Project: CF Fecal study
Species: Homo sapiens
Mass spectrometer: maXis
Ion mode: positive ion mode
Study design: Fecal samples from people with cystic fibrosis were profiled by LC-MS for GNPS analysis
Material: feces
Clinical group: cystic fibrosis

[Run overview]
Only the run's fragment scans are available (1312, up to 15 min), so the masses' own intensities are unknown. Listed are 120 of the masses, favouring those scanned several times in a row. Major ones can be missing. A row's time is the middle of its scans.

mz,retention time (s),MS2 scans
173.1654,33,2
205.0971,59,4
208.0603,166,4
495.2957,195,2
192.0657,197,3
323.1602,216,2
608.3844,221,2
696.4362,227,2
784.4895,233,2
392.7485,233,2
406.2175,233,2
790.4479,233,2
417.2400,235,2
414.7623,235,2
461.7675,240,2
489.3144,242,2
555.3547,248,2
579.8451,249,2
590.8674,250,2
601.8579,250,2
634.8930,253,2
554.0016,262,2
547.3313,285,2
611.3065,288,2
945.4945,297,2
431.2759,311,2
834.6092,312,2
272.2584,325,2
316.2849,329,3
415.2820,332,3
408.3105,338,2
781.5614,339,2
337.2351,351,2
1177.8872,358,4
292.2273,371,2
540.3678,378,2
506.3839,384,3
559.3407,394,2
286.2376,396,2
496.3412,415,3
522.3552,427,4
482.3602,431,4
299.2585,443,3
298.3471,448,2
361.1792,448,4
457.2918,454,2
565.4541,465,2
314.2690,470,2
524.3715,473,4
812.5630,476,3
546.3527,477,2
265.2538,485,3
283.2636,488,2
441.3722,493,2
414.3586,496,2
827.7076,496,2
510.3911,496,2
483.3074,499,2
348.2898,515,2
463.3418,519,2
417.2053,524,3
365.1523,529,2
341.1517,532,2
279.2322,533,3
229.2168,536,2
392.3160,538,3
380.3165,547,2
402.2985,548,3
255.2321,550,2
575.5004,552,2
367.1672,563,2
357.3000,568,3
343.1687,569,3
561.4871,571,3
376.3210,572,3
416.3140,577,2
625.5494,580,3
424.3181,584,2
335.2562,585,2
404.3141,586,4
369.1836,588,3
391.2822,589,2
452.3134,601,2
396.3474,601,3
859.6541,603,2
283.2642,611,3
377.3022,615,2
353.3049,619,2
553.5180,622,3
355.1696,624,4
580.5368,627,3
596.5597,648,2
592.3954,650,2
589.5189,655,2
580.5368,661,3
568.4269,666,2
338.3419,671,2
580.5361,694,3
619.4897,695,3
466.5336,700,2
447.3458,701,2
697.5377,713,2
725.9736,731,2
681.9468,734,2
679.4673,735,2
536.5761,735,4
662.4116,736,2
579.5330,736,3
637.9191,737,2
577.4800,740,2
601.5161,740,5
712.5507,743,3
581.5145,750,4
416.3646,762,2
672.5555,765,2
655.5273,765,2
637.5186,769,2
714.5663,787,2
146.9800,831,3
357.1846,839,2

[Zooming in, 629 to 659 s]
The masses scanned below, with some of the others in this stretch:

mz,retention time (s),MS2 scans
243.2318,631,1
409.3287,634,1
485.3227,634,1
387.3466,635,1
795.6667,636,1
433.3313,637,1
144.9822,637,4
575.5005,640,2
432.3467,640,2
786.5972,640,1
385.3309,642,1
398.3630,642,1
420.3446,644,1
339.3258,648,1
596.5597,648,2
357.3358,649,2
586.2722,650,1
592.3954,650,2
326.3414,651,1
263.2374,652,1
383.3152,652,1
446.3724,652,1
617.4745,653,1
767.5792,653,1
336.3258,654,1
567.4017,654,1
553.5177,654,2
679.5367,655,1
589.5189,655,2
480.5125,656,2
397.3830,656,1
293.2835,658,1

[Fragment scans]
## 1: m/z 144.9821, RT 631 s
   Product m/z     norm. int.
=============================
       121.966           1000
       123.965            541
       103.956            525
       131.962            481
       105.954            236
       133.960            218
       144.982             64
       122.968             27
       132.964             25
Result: Reads as inorganic or metal-containing ion. Estimated probability 0.80.

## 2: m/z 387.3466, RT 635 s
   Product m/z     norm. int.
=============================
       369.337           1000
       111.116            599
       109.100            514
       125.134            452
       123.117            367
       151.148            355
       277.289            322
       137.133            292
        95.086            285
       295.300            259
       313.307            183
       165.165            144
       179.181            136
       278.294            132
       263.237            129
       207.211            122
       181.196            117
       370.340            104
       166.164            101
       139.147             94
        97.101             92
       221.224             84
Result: A weak lead: MG 20:0, C23H46O4, [M+H]+. Estimated probability 0.68.
Peak formulas, by exact mass:
  95.086 = C7H11+
  97.101 = C7H13+
  111.116 = C8H15+
  123.117 = C9H15+
  137.133 = C10H17+
  139.147 = C10H19+
  151.148 = C11H19+
  181.196 = C13H25+
  207.211 = C15H27+
  277.289 = C20H37+
  295.300 = C20H39O+ (C3H8O3 lost)
  369.337 = C23H45O3+ (H2O lost)

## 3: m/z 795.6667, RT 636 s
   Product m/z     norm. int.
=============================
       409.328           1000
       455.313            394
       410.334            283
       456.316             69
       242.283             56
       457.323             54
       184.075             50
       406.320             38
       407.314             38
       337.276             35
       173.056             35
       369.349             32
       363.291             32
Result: Elutes with scan 2, and together they fit one molecule, C23H46O4, as [M+H]+ there and [2M+Na]+ here. A weak lead: MG 20:0, C23H46O4, [2M+Na]+. This ion alone may not settle the call. Estimated probability 0.63.
Peak formulas, by exact mass:
  409.328 = C23H46NaO4+

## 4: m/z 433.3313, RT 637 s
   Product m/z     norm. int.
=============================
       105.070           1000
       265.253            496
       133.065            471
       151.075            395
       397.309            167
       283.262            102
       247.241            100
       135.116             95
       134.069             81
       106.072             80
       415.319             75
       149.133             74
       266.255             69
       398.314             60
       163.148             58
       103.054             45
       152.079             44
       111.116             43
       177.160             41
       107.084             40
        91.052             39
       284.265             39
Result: Composition C27H45O4+; not identified further. Estimated probability 0.93.
Peak formulas, by exact mass:
  103.054 = C8H7+
  105.070 = C8H9+
  133.065 = C9H9O+
  135.116 = C10H15+
  149.133 = C11H17+
  151.075 = C9H11O2+
  163.148 = C12H19+
  247.241 = C18H31+ (C9H14O4 lost)
  265.253 = C18H33O+ (C9H12O3 lost)
  283.262 = C18H35O2+ (C9H10O2 lost)
  397.309 = C27H41O2+ (2 H2O lost)
  415.319 = C27H43O3+ (H2O lost)

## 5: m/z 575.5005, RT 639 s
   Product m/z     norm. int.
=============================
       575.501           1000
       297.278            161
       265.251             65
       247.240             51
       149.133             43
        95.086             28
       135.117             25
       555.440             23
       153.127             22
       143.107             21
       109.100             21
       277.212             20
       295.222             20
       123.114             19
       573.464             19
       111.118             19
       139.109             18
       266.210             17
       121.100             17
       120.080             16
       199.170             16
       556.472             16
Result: Low-mass fragments fit 149.133 C11H17+, 143.107 C8H15O2+, 135.117 C10H15+, 120.080 C8H10N+, 95.086 C7H11+.

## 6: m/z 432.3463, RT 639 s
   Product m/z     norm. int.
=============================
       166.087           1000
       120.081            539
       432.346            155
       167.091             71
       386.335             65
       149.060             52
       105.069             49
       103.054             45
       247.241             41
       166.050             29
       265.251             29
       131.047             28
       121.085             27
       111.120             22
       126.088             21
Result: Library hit: CCCCCCCCCCCCCCCCCC(=O)NC(Cc1ccccc1)C(=O)O; C27H45NO3; [M+H]+. Chain isomers are possible.
Peak formulas, by exact mass:
  103.054 = C8H7+
  120.081 = C8H10N+
  149.060 = C9H9O2+
  166.087 = C9H12NO2+
  432.346 = C27H46NO3+ precursor

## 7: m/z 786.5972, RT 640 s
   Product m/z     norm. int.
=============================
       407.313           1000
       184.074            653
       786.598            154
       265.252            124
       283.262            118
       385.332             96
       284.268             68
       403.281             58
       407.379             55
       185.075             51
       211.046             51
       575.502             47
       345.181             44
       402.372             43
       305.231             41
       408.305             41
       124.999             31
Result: [M+H]+ of PC 36:2, C44H84NO8P (rule-based lipid annotation).
Peak formulas, by exact mass:
  184.074 = C5H15NO4P+
  265.252 = C18H33O+
  283.262 = C18H35O2+
  305.231 = C16H33O5+
  345.181 = C17H30O5P+
  385.332 = C23H45O4+
  402.372 = C27H48NO+
  407.313 = C25H43O4+
  575.502 = C37H67O4+
  786.598 = C44H85NO8P+ precursor

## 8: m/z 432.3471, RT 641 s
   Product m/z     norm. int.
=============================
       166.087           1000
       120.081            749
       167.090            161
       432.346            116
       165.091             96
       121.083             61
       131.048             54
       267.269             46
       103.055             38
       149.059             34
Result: Level 2: C27H45NO3 | [M+H]+ | C(CCCCCCCCCCC)CCCCCC(=O)NC(Cc1ccccc1)C(=O)O Chain isomers are possible.
Peak formulas, by exact mass:
  103.055 = C8H7+
  120.081 = C8H10N+
  131.048 = C9H7O+
  149.059 = C9H9O2+
  166.087 = C9H12NO2+
  432.346 = C27H46NO3+ precursor

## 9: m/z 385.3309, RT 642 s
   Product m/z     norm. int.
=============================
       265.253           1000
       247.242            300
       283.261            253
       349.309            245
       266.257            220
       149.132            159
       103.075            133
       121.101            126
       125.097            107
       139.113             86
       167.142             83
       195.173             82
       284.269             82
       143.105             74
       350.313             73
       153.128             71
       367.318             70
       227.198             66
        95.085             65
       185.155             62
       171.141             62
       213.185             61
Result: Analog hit: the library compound | CCCCCCCCCCCCCCCCCCCC(OC(=O)CCCCCCC)C(=O)O | [M+H]+ | delta -84.0939 | -C6H12. 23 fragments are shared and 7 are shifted. That gives C23H44O4 ([M+H]+). The scaffold is a hypothesis.
Peak formulas, by exact mass:
  95.085 = C7H11+
  121.101 = C9H13+
  125.097 = C8H13O+
  139.113 = C9H15O+
  149.132 = C11H17+
  153.128 = C10H17O+
  167.142 = C11H19O+
  213.185 = C13H25O2+ (C10H20O2 lost)
  265.253 = C18H33O+ (C5H12O3 lost)
  283.261 = C18H35O2+ (C5H10O2 lost)

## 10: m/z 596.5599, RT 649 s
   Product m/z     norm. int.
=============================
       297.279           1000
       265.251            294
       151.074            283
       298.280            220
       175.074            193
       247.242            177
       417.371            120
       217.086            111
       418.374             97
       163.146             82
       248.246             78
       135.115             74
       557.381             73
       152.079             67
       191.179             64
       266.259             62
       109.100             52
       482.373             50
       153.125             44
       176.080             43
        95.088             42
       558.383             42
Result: Low-mass fragments fit 109.100 C8H13+. Ranked ion formulas (unconfirmed): C37H74NO4+ 0.44.

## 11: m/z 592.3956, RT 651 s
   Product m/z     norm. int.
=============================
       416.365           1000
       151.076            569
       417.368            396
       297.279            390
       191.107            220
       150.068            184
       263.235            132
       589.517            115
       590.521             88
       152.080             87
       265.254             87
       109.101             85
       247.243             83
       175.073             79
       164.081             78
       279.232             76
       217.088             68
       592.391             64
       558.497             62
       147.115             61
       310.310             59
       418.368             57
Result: Losses from the precursor: C6H8O6 to 416.365. Low-mass fragments fit 109.101 C8H13+. Ranked ion formulas (unconfirmed): C32H54N3O7+ 0.22.

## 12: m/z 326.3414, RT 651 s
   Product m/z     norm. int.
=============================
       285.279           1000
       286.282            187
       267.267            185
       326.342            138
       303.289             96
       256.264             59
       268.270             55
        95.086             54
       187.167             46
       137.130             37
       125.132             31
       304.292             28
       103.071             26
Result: Composition C21H44NO+; not identified further. A better scan would help confirm this. Some main peaks are unassigned, so the spectrum may be mixed.

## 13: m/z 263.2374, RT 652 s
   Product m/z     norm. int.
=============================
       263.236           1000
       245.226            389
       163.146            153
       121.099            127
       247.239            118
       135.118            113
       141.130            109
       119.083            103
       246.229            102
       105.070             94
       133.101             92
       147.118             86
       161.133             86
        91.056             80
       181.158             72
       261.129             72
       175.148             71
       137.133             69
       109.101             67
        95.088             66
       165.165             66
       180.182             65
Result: Composition C18H31O+; not identified further. Possibly formed in the source.

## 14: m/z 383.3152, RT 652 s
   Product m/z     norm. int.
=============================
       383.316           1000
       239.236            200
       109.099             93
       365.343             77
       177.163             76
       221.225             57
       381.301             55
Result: Tentative composition C23H43O4+. A better scan would help confirm this.

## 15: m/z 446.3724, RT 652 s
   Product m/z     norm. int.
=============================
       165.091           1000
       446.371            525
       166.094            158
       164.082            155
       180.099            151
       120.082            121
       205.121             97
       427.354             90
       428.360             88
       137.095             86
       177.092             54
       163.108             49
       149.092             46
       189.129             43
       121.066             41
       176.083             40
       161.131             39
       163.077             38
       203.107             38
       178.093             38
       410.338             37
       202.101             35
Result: Ranked ion formulas (unconfirmed): C27H48N3O2+ 0.20.

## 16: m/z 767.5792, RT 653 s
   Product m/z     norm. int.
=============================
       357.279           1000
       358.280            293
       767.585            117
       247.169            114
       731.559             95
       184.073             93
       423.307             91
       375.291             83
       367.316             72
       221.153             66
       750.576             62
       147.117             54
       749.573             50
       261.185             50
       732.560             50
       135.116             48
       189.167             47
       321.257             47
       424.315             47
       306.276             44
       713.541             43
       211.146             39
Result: C48H79O7+; most likely C48H78O7 as [M+H]+. No structure assigned. Estimated probability 0.87.
Structure candidates for C48H78O7 [M+H]+, most likely first:
  CC(CCC(=O)OC1CCC2(C)C(C1)CC(O)C1C2CCC2(C)C(C(C)CCC(=O)O)CCC12)C1CCC2C3C(O)CC4CC(O)CCC4(C)C3CCC12C 0.12
  CC(CCC(=O)OC1CCC2(C)C(CCC3C2CC(O)C2(C)C(C(C)CCC(=O)O)CCC32)C1)C1CCC2C3CCC4CC(O)CCC4(C)C3CC(O)C12C 0.08
  CC(CCC(=O)O)C1CCC2C3C(O)CC4CC(OC(=O)CCC(C)C5CCC6C7CCC8CC(O)CCC8(C)C7CC(O)C56C)CCC4(C)C3CCC12C 0.03
  CC(CCC(=O)OC1CCC2(C)C(C1)CC(O)C1C2CCC2(C)C(C(C)CCC(=O)O)CCC12)C1CCC2C3CC(O)C4CC(O)CCC4(C)C3CCC12C 0.03
  CC(CCC(=O)OC1CC2CC(O)CCC2(C)C2CCC3(C)C(C(C)CCC(=O)O)CCC3C12)C1CCC2C3C(O)CC4CC(O)CCC4(C)C3CCC12C 0.03
  none of these 0.71
Peak formulas, by exact mass:
  135.116 = C10H15+
  147.117 = C11H15+
  221.153 = C14H21O2+
  247.169 = C16H23O2+
  261.185 = C17H25O2+
  321.257 = C24H33+
  357.279 = C24H37O2+
  375.291 = C24H39O3+
  731.559 = C48H75O5+ (2 H2O lost)
  749.573 = C48H77O6+ (H2O lost)
  767.585 = C48H79O7+ precursor

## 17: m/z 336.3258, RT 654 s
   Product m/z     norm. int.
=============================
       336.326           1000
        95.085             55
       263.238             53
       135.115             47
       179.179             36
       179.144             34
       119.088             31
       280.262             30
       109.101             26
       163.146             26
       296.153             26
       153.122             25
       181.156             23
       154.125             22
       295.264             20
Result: Tentative composition C22H42NO+. Estimated probability 0.66.
Peak formulas, by exact mass:
  95.085 = C7H11+
  109.101 = C8H13+
  179.144 = C12H19O+ (C10H23N lost)
  179.179 = C13H23+ (C9H19NO lost)
  263.238 = C18H31O+ (C4H11N lost)
  280.262 = C18H34NO+ (C4H8 lost)
  336.326 = C22H42NO+ precursor

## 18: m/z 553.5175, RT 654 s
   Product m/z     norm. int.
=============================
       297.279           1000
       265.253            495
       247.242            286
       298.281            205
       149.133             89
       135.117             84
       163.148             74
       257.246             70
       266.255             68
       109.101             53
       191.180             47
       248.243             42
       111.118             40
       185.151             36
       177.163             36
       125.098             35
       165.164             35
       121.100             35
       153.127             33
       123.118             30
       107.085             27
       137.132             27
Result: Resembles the [M+H]+ spectrum of DG 34:1 (m/z 595.5296); the precursor differs by -C2H2O. (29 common, 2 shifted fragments) So [M+H]+ of C35H68O4. Treat the relationship as a lead only.
Peak formulas, by exact mass:
  107.085 = C8H11+
  109.101 = C8H13+
  121.100 = C9H13+
  123.118 = C9H15+
  135.117 = C10H15+
  137.132 = C10H17+
  149.133 = C11H17+
  153.127 = C10H17O+
  163.148 = C12H19+
  165.164 = C12H21+
  177.163 = C13H21+
  191.180 = C14H23+
  247.242 = C18H31+
  257.246 = C16H33O2+
  265.253 = C18H33O+
  297.279 = C19H37O2+

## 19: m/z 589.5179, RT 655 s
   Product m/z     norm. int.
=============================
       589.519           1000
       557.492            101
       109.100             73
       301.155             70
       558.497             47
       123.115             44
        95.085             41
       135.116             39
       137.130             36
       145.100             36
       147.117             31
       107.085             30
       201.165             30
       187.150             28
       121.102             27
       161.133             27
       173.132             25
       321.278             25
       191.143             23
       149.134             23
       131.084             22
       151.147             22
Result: Tentative composition C38H69O4+. Estimated probability 0.69.
Peak formulas, by exact mass:
  95.085 = C7H11+
  107.085 = C8H11+
  109.100 = C8H13+
  121.102 = C9H13+
  135.116 = C10H15+
  145.100 = C11H13+
  147.117 = C11H15+
  161.133 = C12H17+
  173.132 = C13H17+
  191.143 = C13H19O+
  201.165 = C15H21+
  321.278 = C21H37O2+
  557.492 = C37H65O3+ (CH4O lost)
  589.519 = C38H69O4+ precursor

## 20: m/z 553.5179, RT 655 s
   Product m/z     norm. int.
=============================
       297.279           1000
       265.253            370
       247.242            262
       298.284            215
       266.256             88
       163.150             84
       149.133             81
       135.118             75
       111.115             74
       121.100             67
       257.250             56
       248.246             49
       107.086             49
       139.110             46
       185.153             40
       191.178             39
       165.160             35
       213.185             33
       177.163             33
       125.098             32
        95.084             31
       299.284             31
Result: Composition C35H69O4+; not identified further. Estimated probability 0.99. Class: Fatty Acyls.
Peak formulas, by exact mass:
  107.086 = C8H11+
  121.100 = C9H13+
  135.118 = C10H15+
  149.133 = C11H17+
  185.153 = C11H21O2+
  247.242 = C18H31+
  265.253 = C18H33O+
  297.279 = C19H37O2+

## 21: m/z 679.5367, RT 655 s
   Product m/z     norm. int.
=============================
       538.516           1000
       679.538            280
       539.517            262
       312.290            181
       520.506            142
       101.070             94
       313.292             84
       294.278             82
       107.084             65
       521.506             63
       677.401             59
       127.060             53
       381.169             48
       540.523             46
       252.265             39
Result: C36H76N2O7P+; most likely C36H75N2O7P as [M+H]+. No structure assigned. Estimated probability 0.97.
Peak formulas, by exact mass:
  101.070 = C4H9N2O+
  294.278 = C19H36NO+
  312.290 = C19H38NO2+
  520.506 = C34H66NO2+
  538.516 = C34H68NO3+ (C2H8NO4P lost)
  679.538 = C36H76N2O7P+ precursor

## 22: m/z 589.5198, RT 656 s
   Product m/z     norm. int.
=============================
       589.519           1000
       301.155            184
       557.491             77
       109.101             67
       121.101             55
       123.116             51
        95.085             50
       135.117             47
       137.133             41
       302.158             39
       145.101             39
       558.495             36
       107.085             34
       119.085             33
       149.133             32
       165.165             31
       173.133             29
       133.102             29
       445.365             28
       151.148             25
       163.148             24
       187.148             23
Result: Tentative composition C38H69O4+. Estimated probability 0.69.
Peak formulas, by exact mass:
  95.085 = C7H11+
  107.085 = C8H11+
  109.101 = C8H13+
  119.085 = C9H11+
  121.101 = C9H13+
  123.116 = C9H15+
  133.102 = C10H13+
  135.117 = C10H15+
  137.133 = C10H17+
  145.101 = C11H13+
  149.133 = C11H17+
  151.148 = C11H19+
  163.148 = C12H19+
  165.165 = C12H21+
  173.133 = C13H17+
  187.148 = C14H19+
  445.365 = C29H49O3+ (C9H20O lost)
  557.491 = C37H65O3+ (CH4O lost)
  589.519 = C38H69O4+ precursor

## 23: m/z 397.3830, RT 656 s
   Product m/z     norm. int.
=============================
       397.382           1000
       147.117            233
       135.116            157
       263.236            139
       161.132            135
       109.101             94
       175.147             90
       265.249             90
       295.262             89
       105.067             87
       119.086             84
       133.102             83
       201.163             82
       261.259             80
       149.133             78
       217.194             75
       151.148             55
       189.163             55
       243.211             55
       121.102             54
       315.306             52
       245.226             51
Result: Tentative composition C29H49+. Estimated probability 0.56.
Structure candidates for C29H48 [M+H]+, most likely first:
  CCC(CCC(C)C1CCC2C3CC=C4CC=CCC4(C)C3CCC12C)C(C)C 0.15
  CCC(CCC(C)C1CCC2C3C=CC4=CCCCC4(C)C3CCC12C)C(C)C 0.07
  CC1CCC2(C)C(=CCC3C2CCC2(C)C(C(C)C=CC(C)C(C)C)CCC32)C1 0.07
  CCC(CCC(C)C1CCC2C3CC=C4C=CCCC4(C)C3CCC12C)C(C)C 0.04
  none of these 0.67
Peak formulas, by exact mass:
  109.101 = C8H13+
  119.086 = C9H11+
  121.102 = C9H13+
  133.102 = C10H13+
  135.116 = C10H15+
  147.117 = C11H15+
  149.133 = C11H17+
  151.148 = C11H19+
  161.132 = C12H17+
  189.163 = C14H21+
  201.163 = C15H21+ (C14H28 lost)
  217.194 = C16H25+ (C13H24 lost)
  243.211 = C18H27+ (C11H22 lost)
  245.226 = C18H29+ (C11H20 lost)
  261.259 = C19H33+ (C10H16 lost)
  315.306 = C23H39+ (C6H10 lost)
  397.382 = C29H49+ precursor

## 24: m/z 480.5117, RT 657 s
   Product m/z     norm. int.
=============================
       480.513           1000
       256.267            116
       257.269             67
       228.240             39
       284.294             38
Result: Composition C32H66NO+; not identified further. A better scan would help confirm this.

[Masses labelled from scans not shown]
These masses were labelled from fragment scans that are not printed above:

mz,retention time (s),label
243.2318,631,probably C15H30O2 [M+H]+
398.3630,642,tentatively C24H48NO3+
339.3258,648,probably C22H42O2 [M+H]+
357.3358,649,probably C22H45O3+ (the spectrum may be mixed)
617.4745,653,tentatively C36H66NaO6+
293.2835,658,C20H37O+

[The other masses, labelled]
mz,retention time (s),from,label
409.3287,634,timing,probably [M+Na]+ of the molecule that gives 387.3466 (tentatively MG 20:0)
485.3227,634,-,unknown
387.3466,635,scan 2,"tentatively MG 20:0, C23H46O4 [M+H]+"
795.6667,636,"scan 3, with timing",probably [2M+Na]+ of the molecule that gives 387.3466 (tentatively MG 20:0)
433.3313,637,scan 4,C27H45O4+
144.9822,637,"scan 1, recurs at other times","probably an inorganic or metal-containing ion (perhaps background, or a peak's tail)"
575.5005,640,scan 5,unknown
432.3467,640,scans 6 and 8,"putatively CCCCCCCCCCCCCCCCCC(=O)NC(Cc1ccccc1)C(=O)O or an isomer, C27H45NO3 [M+H]+"
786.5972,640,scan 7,"PC 36:2, C44H84NO8P [M+H]+"
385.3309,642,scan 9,probably C23H44O4 [M+H]+
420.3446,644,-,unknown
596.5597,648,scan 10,unknown
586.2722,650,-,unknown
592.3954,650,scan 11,unknown
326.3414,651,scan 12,probably C21H44NO+ (the spectrum may be mixed)
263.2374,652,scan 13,probably C18H31O+
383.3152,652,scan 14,tentatively C23H43O4+
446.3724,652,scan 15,unknown
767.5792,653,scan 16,probably C48H78O7 [M+H]+
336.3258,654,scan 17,tentatively C22H42NO+
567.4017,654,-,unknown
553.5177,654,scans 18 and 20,probably C35H68O4 [M+H]+
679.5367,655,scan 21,probably C36H75N2O7P [M+H]+
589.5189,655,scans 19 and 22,tentatively C38H69O4+
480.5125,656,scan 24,probably C32H66NO+
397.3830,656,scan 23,tentatively C29H49+

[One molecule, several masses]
- At 635 s, 3 masses probably come from one molecule, tentatively MG 20:0 (C23H46O4): 387.3466 [M+H]+, 409.3287 [M+Na]+ and 795.6667 [2M+Na]+.